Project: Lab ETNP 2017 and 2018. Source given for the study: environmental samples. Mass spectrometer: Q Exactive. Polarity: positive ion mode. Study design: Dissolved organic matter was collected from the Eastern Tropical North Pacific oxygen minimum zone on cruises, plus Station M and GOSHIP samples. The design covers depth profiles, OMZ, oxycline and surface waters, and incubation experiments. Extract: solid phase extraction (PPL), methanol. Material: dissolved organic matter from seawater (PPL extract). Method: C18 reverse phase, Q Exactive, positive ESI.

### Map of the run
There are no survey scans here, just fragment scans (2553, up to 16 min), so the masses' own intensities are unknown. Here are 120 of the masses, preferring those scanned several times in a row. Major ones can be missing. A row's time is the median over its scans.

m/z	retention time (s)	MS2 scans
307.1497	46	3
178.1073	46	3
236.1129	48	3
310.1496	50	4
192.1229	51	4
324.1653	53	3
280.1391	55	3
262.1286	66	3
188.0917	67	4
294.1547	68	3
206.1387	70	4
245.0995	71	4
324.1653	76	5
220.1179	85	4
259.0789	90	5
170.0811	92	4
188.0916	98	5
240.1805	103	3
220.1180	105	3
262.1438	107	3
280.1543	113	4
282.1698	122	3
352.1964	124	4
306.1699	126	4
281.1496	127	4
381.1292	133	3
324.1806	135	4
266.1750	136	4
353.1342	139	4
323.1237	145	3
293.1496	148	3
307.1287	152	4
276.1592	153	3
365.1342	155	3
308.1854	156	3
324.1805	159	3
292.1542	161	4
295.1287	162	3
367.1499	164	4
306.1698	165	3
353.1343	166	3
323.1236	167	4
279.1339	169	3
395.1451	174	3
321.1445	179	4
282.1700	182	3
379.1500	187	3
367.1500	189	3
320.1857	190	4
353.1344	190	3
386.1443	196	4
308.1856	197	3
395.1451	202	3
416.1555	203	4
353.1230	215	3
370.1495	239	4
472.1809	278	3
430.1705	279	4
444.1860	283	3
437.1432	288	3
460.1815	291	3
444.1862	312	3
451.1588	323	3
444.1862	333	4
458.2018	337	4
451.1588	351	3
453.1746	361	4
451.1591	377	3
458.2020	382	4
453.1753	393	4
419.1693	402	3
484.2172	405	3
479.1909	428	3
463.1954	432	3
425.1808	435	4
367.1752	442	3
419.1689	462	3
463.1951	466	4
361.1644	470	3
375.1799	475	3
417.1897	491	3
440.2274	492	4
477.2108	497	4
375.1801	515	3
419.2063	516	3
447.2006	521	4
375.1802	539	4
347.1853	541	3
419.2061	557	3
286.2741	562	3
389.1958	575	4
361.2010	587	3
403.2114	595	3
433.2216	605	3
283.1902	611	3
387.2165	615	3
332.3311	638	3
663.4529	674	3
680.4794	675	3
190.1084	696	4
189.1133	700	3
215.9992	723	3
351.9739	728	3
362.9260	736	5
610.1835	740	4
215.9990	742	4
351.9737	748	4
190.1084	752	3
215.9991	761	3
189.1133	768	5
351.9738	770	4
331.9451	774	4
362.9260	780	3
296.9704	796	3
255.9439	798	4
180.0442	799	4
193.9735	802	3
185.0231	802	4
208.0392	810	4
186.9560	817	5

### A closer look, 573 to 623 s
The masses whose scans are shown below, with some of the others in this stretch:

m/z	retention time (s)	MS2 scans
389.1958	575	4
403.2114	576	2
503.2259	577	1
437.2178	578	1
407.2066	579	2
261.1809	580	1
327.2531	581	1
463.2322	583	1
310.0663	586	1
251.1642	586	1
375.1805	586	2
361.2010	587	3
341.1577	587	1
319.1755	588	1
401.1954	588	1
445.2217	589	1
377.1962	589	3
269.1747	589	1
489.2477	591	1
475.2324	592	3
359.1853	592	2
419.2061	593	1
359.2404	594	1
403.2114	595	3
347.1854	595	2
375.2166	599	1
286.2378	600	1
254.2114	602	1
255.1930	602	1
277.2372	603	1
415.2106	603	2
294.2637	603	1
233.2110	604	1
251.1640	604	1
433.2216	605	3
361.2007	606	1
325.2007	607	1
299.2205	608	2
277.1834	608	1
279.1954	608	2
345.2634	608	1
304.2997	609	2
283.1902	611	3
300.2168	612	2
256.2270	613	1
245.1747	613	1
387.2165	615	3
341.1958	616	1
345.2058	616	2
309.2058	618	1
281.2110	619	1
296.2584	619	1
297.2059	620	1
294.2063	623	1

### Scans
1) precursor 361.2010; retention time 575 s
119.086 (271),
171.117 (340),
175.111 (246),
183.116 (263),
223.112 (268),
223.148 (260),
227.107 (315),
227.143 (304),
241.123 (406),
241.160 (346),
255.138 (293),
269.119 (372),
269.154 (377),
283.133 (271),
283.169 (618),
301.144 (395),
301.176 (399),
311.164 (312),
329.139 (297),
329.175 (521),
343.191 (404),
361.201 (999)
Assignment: Ion formula C21H29O5+; adduct and structure open. Confidence 0.99.
Fragment ions: 361.201 C21H29O5+ (precursor) | 343.191 C21H27O4+ loss of H2O | 329.175 C20H25O4+ loss of CH4O | 311.164 C20H23O3+ | 301.144 C18H21O4+ loss of C3H8O | 283.169 C19H23O2+ loss of C2H6O3 | 283.133 C18H19O3+ | 269.154 C18H21O2+ loss of C3H8O3 | 255.138 C17H19O2+ | 241.123 C16H17O2+ | 227.143 C16H19O+ | 227.107 C15H15O2+ | 223.148 C17H19+ | 183.116 C14H15+ | 175.111 C12H15O+ | 171.117 C13H15+ | 119.086 C9H11+

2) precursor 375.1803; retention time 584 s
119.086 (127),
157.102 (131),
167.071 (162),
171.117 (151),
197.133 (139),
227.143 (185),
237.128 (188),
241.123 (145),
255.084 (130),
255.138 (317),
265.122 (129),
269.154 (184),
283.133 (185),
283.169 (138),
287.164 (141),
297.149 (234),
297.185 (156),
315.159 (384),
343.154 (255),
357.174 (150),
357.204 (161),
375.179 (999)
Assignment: Ion formula C21H27O6+; adduct and structure open. Confidence 0.99.
Fragment ions: 375.179 C21H27O6+ (precursor) | 343.154 C20H23O5+ loss of CH4O | 315.159 C19H23O4+ loss of C2H4O2 | 297.185 C20H25O2+ loss of CH2O4 | 297.149 C19H21O3+ loss of C2H6O3 | 287.164 C18H23O3+ loss of C3H4O3 | 283.169 C19H23O2+ loss of C2H4O4 | 283.133 C18H19O3+ loss of C3H8O3 | 269.154 C18H21O2+ | 265.122 C18H17O2+ | 255.138 C17H19O2+ | 241.123 C16H17O2+ | 237.128 C17H17O+ | 227.143 C16H19O+ | 197.133 C15H17+ | 171.117 C13H15+ | 167.071 C9H11O3+ | 157.102 C12H13+ | 119.086 C9H11+

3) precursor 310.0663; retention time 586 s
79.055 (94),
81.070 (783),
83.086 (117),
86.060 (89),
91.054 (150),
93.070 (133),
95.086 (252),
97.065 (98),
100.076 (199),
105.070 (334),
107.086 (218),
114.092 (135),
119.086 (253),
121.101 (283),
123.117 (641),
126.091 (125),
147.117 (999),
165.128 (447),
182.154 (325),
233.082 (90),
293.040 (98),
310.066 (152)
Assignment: Formula candidates: C15H17ClNO2S+, score 0.71. The first would be C15H16ClNO2S as [M+H]+. Under C15H17ClNO2S+: peaks explained: 293.040 C15H14ClO2S+, 147.117 C11H15+, 126.091 C7H12NO+, 123.117 C9H15+, 121.101 C9H13+, 119.086 C9H11+, 114.092 C6H12NO+, 107.086 C8H11+, 105.070 C8H9+, 100.076 C5H10NO+, 97.065 C6H9O+, 95.086 C7H11+, 93.070 C7H9+, 91.054 C7H7+, 86.060 C4H8NO+, 83.086 C6H11+, 81.070 C6H9+, 79.055 C6H7+.

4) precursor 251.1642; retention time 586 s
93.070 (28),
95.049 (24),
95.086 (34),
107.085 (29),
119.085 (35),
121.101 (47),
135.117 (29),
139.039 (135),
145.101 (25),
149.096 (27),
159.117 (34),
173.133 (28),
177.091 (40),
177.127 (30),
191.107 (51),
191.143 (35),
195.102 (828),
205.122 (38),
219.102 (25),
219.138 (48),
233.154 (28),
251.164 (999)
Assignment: Ion formula C15H23O3+; adduct and structure open. Confidence 1.00. Likely class: Benzene and substituted derivatives.
Fragment ions: 251.164 C15H23O3+ (precursor) | 219.138 C14H19O2+ loss of CH4O | 205.122 C13H17O2+ loss of C2H6O | 195.102 C11H15O3+ loss of C4H8 | 191.143 C13H19O+ loss of C2H4O2 | 191.107 C12H15O2+ loss of C3H8O | 177.091 C11H13O2+ loss of C4H10O | 159.117 C12H15+ loss of C3H8O3 | 139.039 C7H7O3+ | 121.101 C9H13+ | 119.085 C9H11+ | 95.086 C7H11+

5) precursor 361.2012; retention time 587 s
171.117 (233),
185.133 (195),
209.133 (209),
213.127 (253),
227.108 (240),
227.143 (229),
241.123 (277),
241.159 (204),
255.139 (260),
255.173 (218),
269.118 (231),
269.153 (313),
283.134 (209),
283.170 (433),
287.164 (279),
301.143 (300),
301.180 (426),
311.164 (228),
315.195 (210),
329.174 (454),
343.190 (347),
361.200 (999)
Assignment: Ion formula C21H29O5+; adduct and structure open. Confidence 0.99.
Fragment ions: 361.200 C21H29O5+ (precursor) | 343.190 C21H27O4+ loss of H2O | 329.174 C20H25O4+ loss of CH4O | 315.195 C20H27O3+ loss of CH2O2 | 311.164 C20H23O3+ | 301.180 C19H25O3+ loss of C2H4O2 | 301.143 C18H21O4+ loss of C3H8O | 287.164 C18H23O3+ loss of C3H6O2 | 283.170 C19H23O2+ loss of C2H6O3 | 283.134 C18H19O3+ | 269.153 C18H21O2+ loss of C3H8O3 | 255.173 C18H23O+ | 255.139 C17H19O2+ | 241.159 C17H21O+ | 241.123 C16H17O2+ | 227.143 C16H19O+ | 213.127 C15H17O+ | 209.133 C16H17+ | 185.133 C14H17+ | 171.117 C13H15+

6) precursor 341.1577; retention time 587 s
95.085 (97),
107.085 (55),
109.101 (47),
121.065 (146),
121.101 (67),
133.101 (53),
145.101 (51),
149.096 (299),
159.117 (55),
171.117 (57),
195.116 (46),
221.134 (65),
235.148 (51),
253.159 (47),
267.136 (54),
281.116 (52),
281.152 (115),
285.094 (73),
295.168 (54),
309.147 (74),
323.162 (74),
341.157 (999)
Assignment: Tentative composition C15H26NaO7+. This ion alone may not settle the call. Confidence 0.72.
Fragment ions: 341.157 C15H26NaO7+ (precursor) | 285.094 C11H18NaO7+ loss of C4H8 | 171.117 C13H15+ | 159.117 C12H15+ | 149.096 C10H13O+ | 145.101 C11H13+ | 133.101 C10H13+ | 121.101 C9H13+ | 121.065 C8H9O+ | 109.101 C8H13+ | 107.085 C8H11+ | 95.085 C7H11+

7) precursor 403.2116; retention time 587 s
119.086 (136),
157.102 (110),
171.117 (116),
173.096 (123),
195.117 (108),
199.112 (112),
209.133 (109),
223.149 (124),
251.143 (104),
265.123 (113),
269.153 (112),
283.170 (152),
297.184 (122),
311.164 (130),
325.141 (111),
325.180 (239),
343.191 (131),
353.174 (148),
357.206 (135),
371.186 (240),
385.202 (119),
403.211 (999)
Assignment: Ion formula C23H31O6+; adduct and structure open. Confidence 0.98.
Fragment ions: 403.211 C23H31O6+ (precursor) | 385.202 C23H29O5+ loss of H2O | 371.186 C22H27O5+ loss of CH4O | 357.206 C22H29O4+ loss of CH2O2 | 353.174 C22H25O4+ | 343.191 C21H27O4+ loss of C2H4O2 | 325.180 C21H25O3+ loss of C2H6O3 | 311.164 C20H23O3+ loss of C3H8O3 | 283.170 C19H23O2+ | 269.153 C18H21O2+ | 251.143 C18H19O+ | 223.149 C17H19+ | 209.133 C16H17+ | 199.112 C14H15O+ | 195.117 C15H15+ | 173.096 C12H13O+ | 171.117 C13H15+ | 157.102 C12H13+ | 119.086 C9H11+

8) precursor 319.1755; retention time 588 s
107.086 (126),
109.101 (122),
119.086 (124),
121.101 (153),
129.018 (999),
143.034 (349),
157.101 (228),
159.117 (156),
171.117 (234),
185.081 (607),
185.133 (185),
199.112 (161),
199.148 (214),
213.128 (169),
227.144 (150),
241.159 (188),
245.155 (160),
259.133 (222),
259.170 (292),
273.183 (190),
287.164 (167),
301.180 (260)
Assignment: Likely formula C15H26O7 ([M+H]+, ion C15H27O7+). Confidence 0.74.
Fragment ions: 199.112 C14H15O+ | 185.133 C14H17+ | 185.081 C9H13O4+ | 171.117 C13H15+ | 159.117 C12H15+ | 157.101 C12H13+ | 143.034 C6H7O4+ | 129.018 C5H5O4+ | 121.101 C9H13+ | 119.086 C9H11+ | 109.101 C8H13+ | 107.086 C8H11+

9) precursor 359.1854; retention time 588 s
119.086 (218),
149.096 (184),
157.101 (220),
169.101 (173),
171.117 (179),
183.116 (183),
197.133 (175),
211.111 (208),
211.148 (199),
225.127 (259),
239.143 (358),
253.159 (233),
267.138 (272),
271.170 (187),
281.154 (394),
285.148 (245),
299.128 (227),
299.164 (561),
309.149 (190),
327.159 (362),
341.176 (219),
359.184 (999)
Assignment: Ion formula C21H27O5+; adduct and structure open. Confidence 1.00.
Fragment ions: 359.184 C21H27O5+ (precursor) | 341.176 C21H25O4+ loss of H2O | 327.159 C20H23O4+ loss of CH4O | 309.149 C20H21O3+ | 299.164 C19H23O3+ loss of C2H4O2 | 299.128 C18H19O4+ loss of C3H8O | 285.148 C18H21O3+ loss of C3H6O2 | 281.154 C19H21O2+ loss of C2H6O3 | 271.170 C18H23O2+ loss of C3H4O3 | 267.138 C18H19O2+ loss of C3H8O3 | 253.159 C18H21O+ | 239.143 C17H19O+ | 225.127 C16H17O+ | 211.148 C16H19+ | 211.111 C15H15O+ | 197.133 C15H17+ | 183.116 C14H15+ | 171.117 C13H15+ | 169.101 C13H13+ | 157.101 C12H13+ | 149.096 C10H13O+ | 119.086 C9H11+

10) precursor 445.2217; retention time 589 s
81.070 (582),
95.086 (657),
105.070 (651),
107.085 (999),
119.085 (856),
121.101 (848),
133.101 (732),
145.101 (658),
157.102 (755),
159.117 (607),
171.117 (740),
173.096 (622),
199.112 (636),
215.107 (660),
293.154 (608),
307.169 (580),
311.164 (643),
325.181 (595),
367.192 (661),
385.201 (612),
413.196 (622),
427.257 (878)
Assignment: Tentative composition C25H33O7+. Confidence 0.87.
Fragment ions: 413.196 C24H29O6+ loss of CH4O | 385.201 C23H29O5+ loss of C2H4O2 | 311.164 C20H23O3+ | 307.169 C21H23O2+ | 293.154 C20H21O2+ | 215.107 C14H15O2+ | 199.112 C14H15O+ | 173.096 C12H13O+ | 171.117 C13H15+ | 159.117 C12H15+ | 157.102 C12H13+ | 145.101 C11H13+ | 133.101 C10H13+ | 121.101 C9H13+ | 119.085 C9H11+ | 107.085 C8H11+ | 105.070 C8H9+ | 95.086 C7H11+ | 81.070 C6H9+

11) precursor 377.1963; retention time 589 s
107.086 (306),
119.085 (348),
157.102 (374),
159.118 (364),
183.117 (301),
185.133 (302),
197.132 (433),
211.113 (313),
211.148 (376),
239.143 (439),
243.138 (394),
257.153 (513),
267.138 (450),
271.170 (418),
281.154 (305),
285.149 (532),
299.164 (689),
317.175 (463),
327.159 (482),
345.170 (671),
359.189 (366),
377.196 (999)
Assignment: Likely formula C21H28O6 ([M+H]+, ion C21H29O6+). Confidence 0.88.
Fragment ions: 377.196 C21H29O6+ (precursor) | 345.170 C20H25O5+ loss of CH4O | 327.159 C20H23O4+ | 317.175 C19H25O4+ loss of C2H4O2 | 299.164 C19H23O3+ loss of C2H6O3 | 285.149 C18H21O3+ loss of C3H8O3 | 281.154 C19H21O2+ | 271.170 C18H23O2+ | 267.138 C18H19O2+ | 257.153 C17H21O2+ | 243.138 C16H19O2+ | 239.143 C17H19O+ | 211.148 C16H19+ | 197.132 C15H17+ | 185.133 C14H17+ | 183.117 C14H15+ | 159.118 C12H15+ | 157.102 C12H13+ | 119.085 C9H11+ | 107.086 C8H11+

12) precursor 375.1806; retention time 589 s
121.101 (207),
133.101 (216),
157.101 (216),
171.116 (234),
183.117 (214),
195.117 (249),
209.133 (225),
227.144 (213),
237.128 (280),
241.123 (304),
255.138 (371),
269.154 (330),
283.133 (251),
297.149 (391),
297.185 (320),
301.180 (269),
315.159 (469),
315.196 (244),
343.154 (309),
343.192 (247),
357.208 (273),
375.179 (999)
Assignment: Ion formula C21H27O6+; adduct and structure open. Confidence 1.00.
Fragment ions: 375.179 C21H27O6+ (precursor) | 343.154 C20H23O5+ loss of CH4O | 315.159 C19H23O4+ loss of C2H4O2 | 301.180 C19H25O3+ loss of C2H2O3 | 297.185 C20H25O2+ loss of CH2O4 | 297.149 C19H21O3+ loss of C2H6O3 | 283.133 C18H19O3+ loss of C3H8O3 | 269.154 C18H21O2+ | 255.138 C17H19O2+ | 241.123 C16H17O2+ | 237.128 C17H17O+ | 227.144 C16H19O+ | 209.133 C16H17+ | 195.117 C15H15+ | 183.117 C14H15+ | 171.116 C13H15+ | 157.101 C12H13+ | 133.101 C10H13+ | 121.101 C9H13+

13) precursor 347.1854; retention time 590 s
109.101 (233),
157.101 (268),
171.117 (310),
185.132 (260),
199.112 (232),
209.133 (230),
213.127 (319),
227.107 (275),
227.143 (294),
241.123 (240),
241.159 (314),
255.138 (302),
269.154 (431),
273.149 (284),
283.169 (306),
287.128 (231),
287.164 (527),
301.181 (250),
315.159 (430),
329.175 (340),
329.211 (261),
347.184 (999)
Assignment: Ion formula C20H27O5+; adduct and structure open. Confidence 1.00.
Fragment ions: 347.184 C20H27O5+ (precursor) | 329.175 C20H25O4+ loss of H2O | 315.159 C19H23O4+ loss of CH4O | 301.181 C19H25O3+ loss of CH2O2 | 287.164 C18H23O3+ loss of C2H4O2 | 287.128 C17H19O4+ loss of C3H8O | 283.169 C19H23O2+ loss of CH2O2 + H2O | 273.149 C17H21O3+ loss of C3H6O2 | 269.154 C18H21O2+ loss of C2H6O3 | 255.138 C17H19O2+ loss of C3H8O3 | 241.159 C17H21O+ | 241.123 C16H17O2+ | 227.143 C16H19O+ | 227.107 C15H15O2+ | 213.127 C15H17O+ | 209.133 C16H17+ | 199.112 C14H15O+ | 185.132 C14H17+ | 171.117 C13H15+ | 157.101 C12H13+ | 109.101 C8H13+

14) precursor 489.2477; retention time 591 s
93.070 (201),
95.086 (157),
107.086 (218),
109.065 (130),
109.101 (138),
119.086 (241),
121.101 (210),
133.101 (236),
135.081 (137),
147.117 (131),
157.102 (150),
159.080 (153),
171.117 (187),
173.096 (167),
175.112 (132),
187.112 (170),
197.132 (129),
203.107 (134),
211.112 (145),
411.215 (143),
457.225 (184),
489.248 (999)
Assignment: Tentative composition C27H37O8+. Confidence 0.81.
Candidates for C27H36O8 [M+H]+, with the chance of each: Straital B, CC(=O)OC1COC2OC3C(C(C=O)=CC(O)C4C5=C(C(C)C)CCC5(C)CCC34C)C2(O)C1=O (19%) | something else (81%)
Fragment ions: 489.248 C27H37O8+ (precursor) | 211.112 C15H15O+ | 203.107 C13H15O2+ | 197.132 C15H17+ | 187.112 C13H15O+ | 175.112 C12H15O+ | 173.096 C12H13O+ | 171.117 C13H15+ | 159.080 C11H11O+ | 157.102 C12H13+ | 147.117 C11H15+ | 135.081 C9H11O+ | 133.101 C10H13+ | 121.101 C9H13+ | 119.086 C9H11+ | 109.101 C8H13+ | 109.065 C7H9O+ | 107.086 C8H11+ | 95.086 C7H11+ | 93.070 C7H9+

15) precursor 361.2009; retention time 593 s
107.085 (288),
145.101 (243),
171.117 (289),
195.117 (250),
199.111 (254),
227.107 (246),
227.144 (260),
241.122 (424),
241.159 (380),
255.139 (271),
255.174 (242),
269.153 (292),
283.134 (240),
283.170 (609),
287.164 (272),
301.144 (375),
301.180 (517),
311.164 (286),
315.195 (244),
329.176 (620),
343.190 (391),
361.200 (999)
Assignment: Ion formula C21H29O5+; adduct and structure open. Confidence 0.99.
Fragment ions: 361.200 C21H29O5+ (precursor) | 343.190 C21H27O4+ loss of H2O | 329.176 C20H25O4+ loss of CH4O | 315.195 C20H27O3+ loss of CH2O2 | 311.164 C20H23O3+ | 301.180 C19H25O3+ loss of C2H4O2 | 301.144 C18H21O4+ loss of C3H8O | 287.164 C18H23O3+ loss of C3H6O2 | 283.170 C19H23O2+ loss of C2H6O3 | 255.174 C18H23O+ | 241.159 C17H21O+ | 241.122 C16H17O2+ | 227.144 C16H19O+ | 227.107 C15H15O2+ | 199.111 C14H15O+ | 195.117 C15H15+ | 171.117 C13H15+ | 145.101 C11H13+ | 107.085 C8H11+

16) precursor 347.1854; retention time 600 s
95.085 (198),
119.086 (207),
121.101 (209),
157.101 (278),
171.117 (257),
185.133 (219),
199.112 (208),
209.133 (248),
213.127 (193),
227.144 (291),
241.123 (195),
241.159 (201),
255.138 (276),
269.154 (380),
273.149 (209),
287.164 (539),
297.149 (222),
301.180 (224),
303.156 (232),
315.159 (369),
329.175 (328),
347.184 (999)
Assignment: Ion formula C20H27O5+; adduct and structure open. Confidence 1.00.
Fragment ions: 347.184 C20H27O5+ (precursor) | 329.175 C20H25O4+ loss of H2O | 315.159 C19H23O4+ loss of CH4O | 301.180 C19H25O3+ loss of CH2O2 | 297.149 C19H21O3+ | 287.164 C18H23O3+ loss of C2H4O2 | 273.149 C17H21O3+ loss of C3H6O2 | 269.154 C18H21O2+ loss of C2H6O3 | 255.138 C17H19O2+ loss of C3H8O3 | 241.159 C17H21O+ | 227.144 C16H19O+ | 213.127 C15H17O+ | 209.133 C16H17+ | 199.112 C14H15O+ | 185.133 C14H17+ | 171.117 C13H15+ | 157.101 C12H13+ | 121.101 C9H13+ | 119.086 C9H11+ | 95.085 C7H11+

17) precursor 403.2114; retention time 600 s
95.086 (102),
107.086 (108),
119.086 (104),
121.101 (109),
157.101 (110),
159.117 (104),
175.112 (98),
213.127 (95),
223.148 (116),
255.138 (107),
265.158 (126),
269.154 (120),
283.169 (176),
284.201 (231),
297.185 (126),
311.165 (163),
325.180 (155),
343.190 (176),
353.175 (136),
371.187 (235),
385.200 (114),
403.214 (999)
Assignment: Ion formula C23H31O6+; adduct and structure open. Confidence 1.00.
Fragment ions: 403.214 C23H31O6+ (precursor) | 385.200 C23H29O5+ loss of H2O | 371.187 C22H27O5+ loss of CH4O | 353.175 C22H25O4+ | 343.190 C21H27O4+ loss of C2H4O2 | 325.180 C21H25O3+ loss of C2H6O3 | 311.165 C20H23O3+ loss of C3H8O3 | 297.185 C20H25O2+ | 283.169 C19H23O2+ | 269.154 C18H21O2+ | 265.158 C19H21O+ | 255.138 C17H19O2+ | 223.148 C17H19+ | 213.127 C15H17O+ | 175.112 C12H15O+ | 159.117 C12H15+ | 157.101 C12H13+ | 121.101 C9H13+ | 119.086 C9H11+ | 107.086 C8H11+ | 95.086 C7H11+

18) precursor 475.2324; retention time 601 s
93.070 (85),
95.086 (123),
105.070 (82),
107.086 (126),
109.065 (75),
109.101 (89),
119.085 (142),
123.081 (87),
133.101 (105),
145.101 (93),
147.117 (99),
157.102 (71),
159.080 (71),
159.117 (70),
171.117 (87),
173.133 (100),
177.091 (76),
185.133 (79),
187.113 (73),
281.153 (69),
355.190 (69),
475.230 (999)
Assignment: Ion formula C26H35O8+; adduct and structure open. Confidence 0.99.
Fragment ions: 475.230 C26H35O8+ (precursor) | 355.190 C22H27O4+ | 281.153 C19H21O2+ | 187.113 C13H15O+ | 185.133 C14H17+ | 177.091 C11H13O2+ | 173.133 C13H17+ | 171.117 C13H15+ | 159.117 C12H15+ | 159.080 C11H11O+ | 157.102 C12H13+ | 147.117 C11H15+ | 145.101 C11H13+ | 133.101 C10H13+ | 123.081 C8H11O+ | 119.085 C9H11+ | 109.101 C8H13+ | 109.065 C7H9O+ | 107.086 C8H11+ | 105.070 C8H9+ | 95.086 C7H11+ | 93.070 C7H9+

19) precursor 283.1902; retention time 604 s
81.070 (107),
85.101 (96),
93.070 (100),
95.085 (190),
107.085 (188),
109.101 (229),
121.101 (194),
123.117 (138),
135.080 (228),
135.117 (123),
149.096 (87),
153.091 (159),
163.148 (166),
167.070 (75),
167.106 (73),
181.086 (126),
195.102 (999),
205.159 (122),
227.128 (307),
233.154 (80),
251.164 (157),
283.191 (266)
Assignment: Likely formula C16H26O4 ([M+H]+, ion C16H27O4+). Confidence 0.81.
Fragment ions: 283.191 C16H27O4+ (precursor) | 251.164 C15H23O3+ loss of CH4O | 233.154 C15H21O2+ | 227.128 C12H19O4+ loss of C4H8 | 205.159 C14H21O+ loss of C2H6O3 | 195.102 C11H15O3+ loss of C5H12O | 181.086 C10H13O3+ | 167.106 C10H15O2+ | 167.070 C9H11O3+ | 163.148 C12H19+ | 153.091 C9H13O2+ | 149.096 C10H13O+ | 135.117 C10H15+ | 135.080 C9H11O+ | 123.117 C9H15+ | 121.101 C9H13+ | 109.101 C8H13+ | 107.085 C8H11+ | 95.085 C7H11+ | 93.070 C7H9+ | 85.101 C6H13+ | 81.070 C6H9+

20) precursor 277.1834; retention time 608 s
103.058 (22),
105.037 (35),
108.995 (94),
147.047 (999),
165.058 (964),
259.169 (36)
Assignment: Level 4: C14H28O3S | [M+H]+.
Fragment ions: 165.058 C6H13O3S+ | 147.047 C6H11O2S+ | 108.995 C2H5O3S+

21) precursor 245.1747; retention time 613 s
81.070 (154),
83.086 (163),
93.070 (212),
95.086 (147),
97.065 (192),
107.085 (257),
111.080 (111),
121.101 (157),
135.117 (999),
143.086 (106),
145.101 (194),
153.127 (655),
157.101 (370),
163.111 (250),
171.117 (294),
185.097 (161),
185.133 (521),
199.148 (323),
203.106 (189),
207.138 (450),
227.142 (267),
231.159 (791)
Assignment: Likely formula C13H24O4 ([M+H]+, ion C13H25O4+). Confidence 0.90.
Candidates for C13H24O4 [M+H]+, with the chance of each: Dimethyl undecanedioate, COC(=O)CCCCCCCCCC(=O)OC (14%) | 12-methoxy-12-oxododecanoic acid, COC(=O)CCCCCCCCCCC(=O)O (4%) | something else (82%)
Fragment ions: 231.159 C12H23O4+ loss of CH2 | 163.111 C11H15O+ | 157.101 C12H13+ | 153.127 C10H17O+ loss of C3H8O3 | 145.101 C11H13+ | 143.086 C11H11+ | 135.117 C10H15+ | 121.101 C9H13+ | 111.080 C7H11O+ | 107.085 C8H11+ | 97.065 C6H9O+ | 95.086 C7H11+ | 93.070 C7H9+ | 83.086 C6H11+ | 81.070 C6H9+

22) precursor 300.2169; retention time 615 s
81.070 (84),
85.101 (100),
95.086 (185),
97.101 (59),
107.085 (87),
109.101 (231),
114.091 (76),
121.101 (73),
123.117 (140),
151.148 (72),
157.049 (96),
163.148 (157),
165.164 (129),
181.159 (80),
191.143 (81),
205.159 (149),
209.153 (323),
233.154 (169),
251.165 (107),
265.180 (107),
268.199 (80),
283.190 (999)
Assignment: Elutes with scan 19, and together they fit one molecule, C16H26O4, as [M+H]+ there and [M+NH4]+ here. That would make the ion C16H30NO4+.
Fragment ions: 283.190 C16H27O4+ loss of NH3 | 265.180 C16H25O3+ loss of H2O + NH3 | 251.165 C15H23O3+ | 233.154 C15H21O2+ | 209.153 C13H21O2+ loss of C3H9NO2 | 205.159 C14H21O+ | 191.143 C13H19O+ | 181.159 C12H21O+ | 165.164 C12H21+ | 163.148 C12H19+ | 157.049 C7H9O4+ | 151.148 C11H19+ | 123.117 C9H15+ | 121.101 C9H13+ | 109.101 C8H13+ | 107.085 C8H11+ | 97.101 C7H13+ | 95.086 C7H11+ | 85.101 C6H13+ | 81.070 C6H9+

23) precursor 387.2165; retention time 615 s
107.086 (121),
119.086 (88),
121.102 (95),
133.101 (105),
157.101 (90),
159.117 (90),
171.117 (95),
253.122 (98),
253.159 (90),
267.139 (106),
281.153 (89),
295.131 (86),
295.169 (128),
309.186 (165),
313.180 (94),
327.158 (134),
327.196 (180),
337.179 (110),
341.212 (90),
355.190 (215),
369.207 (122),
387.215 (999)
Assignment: Ion formula C23H31O5+; adduct and structure open. Confidence 0.99.
Fragment ions: 387.215 C23H31O5+ (precursor) | 369.207 C23H29O4+ loss of H2O | 355.190 C22H27O4+ loss of CH4O | 341.212 C22H29O3+ loss of CH2O2 | 337.179 C22H25O3+ | 327.196 C21H27O3+ loss of C2H4O2 | 313.180 C20H25O3+ loss of C3H6O2 | 309.186 C21H25O2+ loss of C2H6O3 | 295.169 C20H23O2+ loss of C3H8O3 | 281.153 C19H21O2+ | 253.159 C18H21O+ | 253.122 C17H17O2+ | 171.117 C13H15+ | 159.117 C12H15+ | 157.101 C12H13+ | 133.101 C10H13+ | 121.102 C9H13+ | 119.086 C9H11+ | 107.086 C8H11+

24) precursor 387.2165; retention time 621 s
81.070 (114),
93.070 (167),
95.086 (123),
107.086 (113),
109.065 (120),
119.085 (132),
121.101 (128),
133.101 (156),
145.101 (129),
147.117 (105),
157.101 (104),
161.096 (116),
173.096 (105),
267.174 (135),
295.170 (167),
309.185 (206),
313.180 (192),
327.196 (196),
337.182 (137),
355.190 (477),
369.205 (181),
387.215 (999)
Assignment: Ion formula C23H31O5+; adduct and structure open. Confidence 1.00.
Fragment ions: 387.215 C23H31O5+ (precursor) | 355.190 C22H27O4+ loss of CH4O | 327.196 C21H27O3+ loss of C2H4O2 | 313.180 C20H25O3+ loss of C3H6O2 | 309.185 C21H25O2+ loss of C2H6O3 | 295.170 C20H23O2+ loss of C3H8O3 | 267.174 C19H23O+ | 173.096 C12H13O+ | 161.096 C11H13O+ | 157.101 C12H13+ | 147.117 C11H15+ | 145.101 C11H13+ | 133.101 C10H13+ | 121.101 C9H13+ | 119.085 C9H11+ | 109.065 C7H9O+ | 107.086 C8H11+ | 95.086 C7H11+ | 93.070 C7H9+ | 81.070 C6H9+

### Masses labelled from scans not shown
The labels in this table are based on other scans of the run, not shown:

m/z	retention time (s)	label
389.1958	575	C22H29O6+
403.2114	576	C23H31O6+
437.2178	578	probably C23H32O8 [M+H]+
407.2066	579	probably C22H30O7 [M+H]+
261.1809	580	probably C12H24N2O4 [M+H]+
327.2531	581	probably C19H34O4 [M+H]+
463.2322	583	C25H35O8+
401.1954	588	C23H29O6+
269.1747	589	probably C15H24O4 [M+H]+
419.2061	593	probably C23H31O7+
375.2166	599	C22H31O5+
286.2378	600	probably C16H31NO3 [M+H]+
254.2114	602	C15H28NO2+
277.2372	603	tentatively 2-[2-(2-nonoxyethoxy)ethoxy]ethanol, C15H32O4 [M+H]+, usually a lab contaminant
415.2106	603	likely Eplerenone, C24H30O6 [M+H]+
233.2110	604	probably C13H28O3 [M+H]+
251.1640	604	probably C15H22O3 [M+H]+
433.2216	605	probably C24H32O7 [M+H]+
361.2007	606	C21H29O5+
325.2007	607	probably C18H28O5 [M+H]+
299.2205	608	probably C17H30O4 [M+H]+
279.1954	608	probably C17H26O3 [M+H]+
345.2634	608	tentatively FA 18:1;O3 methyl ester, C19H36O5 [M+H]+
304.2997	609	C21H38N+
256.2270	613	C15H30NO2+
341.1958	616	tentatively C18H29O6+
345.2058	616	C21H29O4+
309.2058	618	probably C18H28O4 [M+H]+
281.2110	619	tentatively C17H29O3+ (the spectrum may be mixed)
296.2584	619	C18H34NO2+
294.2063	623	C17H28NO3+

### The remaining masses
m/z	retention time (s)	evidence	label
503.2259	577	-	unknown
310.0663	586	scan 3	unknown
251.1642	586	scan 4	C15H23O3+
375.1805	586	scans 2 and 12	C21H27O6+
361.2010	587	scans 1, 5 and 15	C21H29O5+
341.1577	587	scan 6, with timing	probably [M+Na]+ of the molecule that gives 319.1755 (C15H26O7)
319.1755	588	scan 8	probably C15H26O7 [M+H]+
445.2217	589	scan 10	tentatively C25H33O7+
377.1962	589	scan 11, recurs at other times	probably C21H28O6 [M+H]+ (perhaps background, or a peak's tail)
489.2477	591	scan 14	tentatively C27H37O8+
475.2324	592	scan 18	C26H35O8+
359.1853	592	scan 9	C21H27O5+
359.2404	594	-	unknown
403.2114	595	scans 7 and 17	C23H31O6+
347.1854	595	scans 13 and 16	C20H27O5+
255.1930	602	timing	probably [M+Na]+ of the molecule that gives 233.2110 (C13H28O3)
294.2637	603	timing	probably [M+NH4]+ of the molecule that gives 277.2372 (tentatively 2-[2-(2-nonoxyethoxy)ethoxy]ethanol), usually a lab contaminant
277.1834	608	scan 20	probably C14H28O3S [M+H]+
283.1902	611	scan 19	probably C16H26O4 [M+H]+
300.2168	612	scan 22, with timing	probably [M+NH4]+ of the molecule that gives 283.1902 (C16H26O4)
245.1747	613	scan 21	probably C13H24O4 [M+H]+
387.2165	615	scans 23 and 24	C23H31O5+
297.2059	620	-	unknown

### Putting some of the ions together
- At 588 s, 2 masses probably come from one molecule, C15H26O7: 319.1755 [M+H]+ and 341.1577 [M+Na]+.
- At 603 s, 2 masses probably come from one molecule, tentatively 2-[2-(2-nonoxyethoxy)ethoxy]ethanol (C15H32O4), usually a lab contaminant: 277.2372 [M+H]+ and 294.2637 [M+NH4]+.
- At 604 s, 2 masses probably come from one molecule, C13H28O3: 233.2110 [M+H]+ and 255.1930 [M+Na]+.
- At 611 s, 2 masses probably come from one molecule, C16H26O4: 283.1902 [M+H]+ and 300.2168 [M+NH4]+.